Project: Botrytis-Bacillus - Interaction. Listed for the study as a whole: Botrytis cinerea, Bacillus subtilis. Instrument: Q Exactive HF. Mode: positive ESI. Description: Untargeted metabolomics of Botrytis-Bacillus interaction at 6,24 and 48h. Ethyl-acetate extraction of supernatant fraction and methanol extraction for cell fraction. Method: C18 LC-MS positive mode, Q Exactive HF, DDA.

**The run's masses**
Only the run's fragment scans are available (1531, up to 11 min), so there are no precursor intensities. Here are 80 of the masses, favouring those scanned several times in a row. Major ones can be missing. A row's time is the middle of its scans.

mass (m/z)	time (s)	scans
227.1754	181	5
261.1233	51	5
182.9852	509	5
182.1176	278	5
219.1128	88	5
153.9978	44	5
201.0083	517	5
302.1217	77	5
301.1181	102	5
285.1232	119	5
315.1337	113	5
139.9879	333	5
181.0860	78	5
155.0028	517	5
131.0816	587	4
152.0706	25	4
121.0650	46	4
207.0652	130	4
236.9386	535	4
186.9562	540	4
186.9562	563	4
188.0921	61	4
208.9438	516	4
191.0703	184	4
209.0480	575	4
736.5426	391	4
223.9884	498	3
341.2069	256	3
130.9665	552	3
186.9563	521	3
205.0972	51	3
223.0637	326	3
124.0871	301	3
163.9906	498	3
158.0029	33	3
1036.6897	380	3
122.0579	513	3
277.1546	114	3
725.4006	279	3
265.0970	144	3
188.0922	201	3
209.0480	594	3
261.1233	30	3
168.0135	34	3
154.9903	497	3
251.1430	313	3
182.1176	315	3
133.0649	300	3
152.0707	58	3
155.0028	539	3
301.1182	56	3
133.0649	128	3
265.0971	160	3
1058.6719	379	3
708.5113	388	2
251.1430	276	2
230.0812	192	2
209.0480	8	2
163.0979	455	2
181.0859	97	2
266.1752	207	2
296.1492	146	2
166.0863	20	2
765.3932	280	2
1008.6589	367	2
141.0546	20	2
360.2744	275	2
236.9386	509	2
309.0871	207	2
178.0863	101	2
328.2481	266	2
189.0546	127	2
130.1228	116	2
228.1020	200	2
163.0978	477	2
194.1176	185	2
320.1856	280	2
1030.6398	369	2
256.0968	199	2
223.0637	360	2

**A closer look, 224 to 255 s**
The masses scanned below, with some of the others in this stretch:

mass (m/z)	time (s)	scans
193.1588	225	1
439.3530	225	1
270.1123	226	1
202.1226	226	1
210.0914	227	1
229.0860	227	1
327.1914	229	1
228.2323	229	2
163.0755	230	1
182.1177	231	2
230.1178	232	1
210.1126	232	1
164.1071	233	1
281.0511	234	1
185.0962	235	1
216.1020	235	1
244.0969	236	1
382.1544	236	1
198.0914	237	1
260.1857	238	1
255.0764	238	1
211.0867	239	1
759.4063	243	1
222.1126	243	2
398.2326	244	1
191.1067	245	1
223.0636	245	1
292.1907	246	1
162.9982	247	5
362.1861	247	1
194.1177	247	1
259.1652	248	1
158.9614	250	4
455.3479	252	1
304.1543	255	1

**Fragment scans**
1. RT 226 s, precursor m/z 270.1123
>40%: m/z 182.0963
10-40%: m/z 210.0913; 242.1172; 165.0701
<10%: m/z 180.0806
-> Likely formula C16H15NO3 ([M+H]+, ion C16H16NO3+).

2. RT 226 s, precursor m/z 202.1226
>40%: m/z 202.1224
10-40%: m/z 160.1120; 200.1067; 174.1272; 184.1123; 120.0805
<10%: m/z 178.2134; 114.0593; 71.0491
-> The ion is C13H16NO+.

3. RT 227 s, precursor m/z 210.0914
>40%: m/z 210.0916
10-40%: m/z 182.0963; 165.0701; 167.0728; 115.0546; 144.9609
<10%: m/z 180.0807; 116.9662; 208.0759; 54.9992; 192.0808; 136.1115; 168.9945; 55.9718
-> The ion is C14H12NO+.

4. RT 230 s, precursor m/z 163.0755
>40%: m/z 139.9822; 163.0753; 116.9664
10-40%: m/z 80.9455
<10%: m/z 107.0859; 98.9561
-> The ion is C10H11O2+. Another ion of the same compound would help confirm this. Some main peaks are unassigned, so the spectrum may be mixed.

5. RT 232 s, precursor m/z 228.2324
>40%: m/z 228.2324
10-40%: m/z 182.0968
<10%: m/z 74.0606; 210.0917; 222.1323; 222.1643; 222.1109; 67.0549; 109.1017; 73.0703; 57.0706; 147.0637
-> The ion is C14H30NO+. A better scan would help confirm this.

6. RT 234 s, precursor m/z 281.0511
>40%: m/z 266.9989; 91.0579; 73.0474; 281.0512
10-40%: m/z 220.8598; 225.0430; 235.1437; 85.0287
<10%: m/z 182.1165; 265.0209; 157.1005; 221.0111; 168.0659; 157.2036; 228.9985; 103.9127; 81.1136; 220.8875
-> Reads as siloxane background ion.

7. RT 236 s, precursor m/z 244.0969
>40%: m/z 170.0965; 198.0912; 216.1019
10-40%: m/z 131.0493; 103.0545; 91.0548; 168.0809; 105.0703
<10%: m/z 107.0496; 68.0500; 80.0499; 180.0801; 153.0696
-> Assigned product ions: 198.0912 C13H12NO+, 170.0965 C12H12N+. [M+H]+ of C14H13NO3, probably 2-(2-formylpyrrol-1-yl)-3-phenylpropanoic acid, O=Cc1cccn1C(Cc1ccccc1)C(=O)O.
Ranked candidates for C14H13NO3 [M+H]+: 2-(2-formylpyrrol-1-yl)-3-phenylpropanoic acid, O=Cc1cccn1C(Cc1ccccc1)C(=O)O: 0.71; O=C(O)C1=CCC2C(Cc3ccccc3)C(=O)N12: 0.04; not listed: 0.25

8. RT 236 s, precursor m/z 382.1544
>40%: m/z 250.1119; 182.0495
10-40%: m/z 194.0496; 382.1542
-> [M+H]+ of C16H23N5O4S, probably CSc1nc(NCC=C(C)C)c2ncn(C3OC(CO)C(O)C3O)c2n1. Class: Purine nucleosides.
Ranked candidates for C16H23N5O4S [M+H]+: CSc1nc(NCC=C(C)C)c2ncn(C3OC(CO)C(O)C3O)c2n1: 0.78; not listed: 0.22

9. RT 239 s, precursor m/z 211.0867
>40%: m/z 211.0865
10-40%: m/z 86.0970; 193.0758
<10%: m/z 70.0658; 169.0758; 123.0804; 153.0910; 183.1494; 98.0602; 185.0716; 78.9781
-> The ion is C13H11N2O+.

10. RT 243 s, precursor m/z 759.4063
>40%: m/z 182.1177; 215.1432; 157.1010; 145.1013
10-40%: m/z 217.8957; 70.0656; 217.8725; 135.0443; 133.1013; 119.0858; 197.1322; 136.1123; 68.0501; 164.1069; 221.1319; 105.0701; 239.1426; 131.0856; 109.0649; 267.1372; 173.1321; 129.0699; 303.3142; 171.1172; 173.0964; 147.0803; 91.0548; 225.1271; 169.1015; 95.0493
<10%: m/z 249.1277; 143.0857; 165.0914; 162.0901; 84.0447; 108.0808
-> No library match. No formula scored well. By mass alone: 157.1010 C12H13+, 145.1013 C11H13+, 133.1013 C10H13+, 119.0858 C9H11+, 70.0656 C4H8N+. Possible markers: 70.0656 (proline immonium).

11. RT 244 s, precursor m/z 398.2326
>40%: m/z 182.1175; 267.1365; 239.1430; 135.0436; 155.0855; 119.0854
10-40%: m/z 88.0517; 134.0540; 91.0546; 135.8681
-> Tentative composition C24H32NO4+.
Ranked candidates for C24H31NO4 [M+H]+: O=C(C=CC=CCCCCCC1OC1c1ccc2c(c1)OCO2)N1CCCCC1 (in silico): 0.07; Aspochalasin A, CC1=CC2C=C(C)C(C)C3C(CC(C)C)N=C(O)C23C(=O)C=CC(=O)C(=O)CC1: 0.03; not listed: 0.90

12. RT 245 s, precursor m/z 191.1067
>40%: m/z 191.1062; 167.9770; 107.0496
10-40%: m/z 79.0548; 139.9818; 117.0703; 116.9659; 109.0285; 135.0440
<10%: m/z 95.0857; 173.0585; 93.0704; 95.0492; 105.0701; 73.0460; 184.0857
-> The ion is C12H15O2+.

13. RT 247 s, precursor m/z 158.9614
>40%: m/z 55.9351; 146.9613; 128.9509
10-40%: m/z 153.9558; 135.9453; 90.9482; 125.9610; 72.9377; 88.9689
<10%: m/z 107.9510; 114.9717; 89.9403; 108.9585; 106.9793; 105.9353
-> Reads as salt cluster ion.

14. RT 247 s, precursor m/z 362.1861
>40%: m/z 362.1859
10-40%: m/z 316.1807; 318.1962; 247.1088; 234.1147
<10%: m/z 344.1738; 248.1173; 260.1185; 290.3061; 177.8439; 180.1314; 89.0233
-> Likely formula C22H23N3O2 ([M+H]+, ion C22H24N3O2+). Class: Carboxylic acids and derivatives.
Ranked candidates for C22H23N3O2 [M+H]+: CC(C)CC(Nc1cnc(-c2ccccc2)c(-c2ccccc2)n1)C(=O)O (in silico): 0.14; 2-[[6-(4-phenylphenyl)pyrimidin-4-yl]amino]hexanoic acid, CCCCC(Nc1cc(-c2ccc(-c3ccccc3)cc2)ncn1)C(=O)O: 0.04; not listed: 0.82

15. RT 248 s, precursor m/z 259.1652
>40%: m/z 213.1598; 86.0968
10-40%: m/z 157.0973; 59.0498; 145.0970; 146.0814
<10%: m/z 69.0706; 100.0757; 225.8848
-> [M+H]+ of C12H22N2O4; a weak lead is CC(C)CC(=NO)C(=O)NC(CC(C)C)C(=O)O or something close to it.

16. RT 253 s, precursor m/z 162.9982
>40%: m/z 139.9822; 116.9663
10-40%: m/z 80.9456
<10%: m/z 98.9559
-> Reads as inorganic or metal-containing ion.

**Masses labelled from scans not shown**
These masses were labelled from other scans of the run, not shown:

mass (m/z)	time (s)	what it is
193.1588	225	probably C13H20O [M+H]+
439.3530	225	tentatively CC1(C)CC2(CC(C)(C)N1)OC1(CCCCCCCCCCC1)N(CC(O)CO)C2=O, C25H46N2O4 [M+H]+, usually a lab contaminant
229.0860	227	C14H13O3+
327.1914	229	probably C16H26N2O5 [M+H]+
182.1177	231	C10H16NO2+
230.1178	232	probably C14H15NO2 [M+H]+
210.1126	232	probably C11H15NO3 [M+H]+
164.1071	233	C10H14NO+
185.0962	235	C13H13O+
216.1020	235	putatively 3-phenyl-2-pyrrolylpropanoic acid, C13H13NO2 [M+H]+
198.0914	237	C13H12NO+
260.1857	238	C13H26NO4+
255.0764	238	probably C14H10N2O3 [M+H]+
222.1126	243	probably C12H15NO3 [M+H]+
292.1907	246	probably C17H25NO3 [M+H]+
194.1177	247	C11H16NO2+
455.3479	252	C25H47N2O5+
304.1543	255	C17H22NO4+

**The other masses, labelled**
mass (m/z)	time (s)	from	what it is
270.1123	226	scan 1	probably C16H15NO3 [M+H]+
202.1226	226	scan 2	C13H16NO+
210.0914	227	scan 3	C14H12NO+
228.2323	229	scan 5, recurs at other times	probably C14H30NO+ (perhaps background, or a peak's tail)
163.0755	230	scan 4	probably C10H11O2+ (the spectrum may be mixed)
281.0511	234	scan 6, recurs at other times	probably a siloxane background ion (perhaps background, or a peak's tail)
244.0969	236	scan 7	likely 2-(2-formylpyrrol-1-yl)-3-phenylpropanoic acid, C14H13NO3 [M+H]+
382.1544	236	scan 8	likely CSc1nc(NCC=C(C)C)c2ncn(C3OC(CO)C(O)C3O)c2n1, C16H23N5O4S [M+H]+
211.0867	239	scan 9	probably C13H11N2O+
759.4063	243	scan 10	not assigned
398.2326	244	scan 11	tentatively C24H32NO4+
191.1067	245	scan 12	C12H15O2+
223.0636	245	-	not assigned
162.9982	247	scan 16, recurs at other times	probably an inorganic or metal-containing ion (perhaps background, or a peak's tail)
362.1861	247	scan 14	probably C22H23N3O2 [M+H]+
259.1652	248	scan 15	tentatively CC(C)CC(=NO)C(=O)NC(CC(C)C)C(=O)O or an isomer, C12H22N2O4 [M+H]+
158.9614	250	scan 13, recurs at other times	probably a salt cluster ion (perhaps background, or a peak's tail)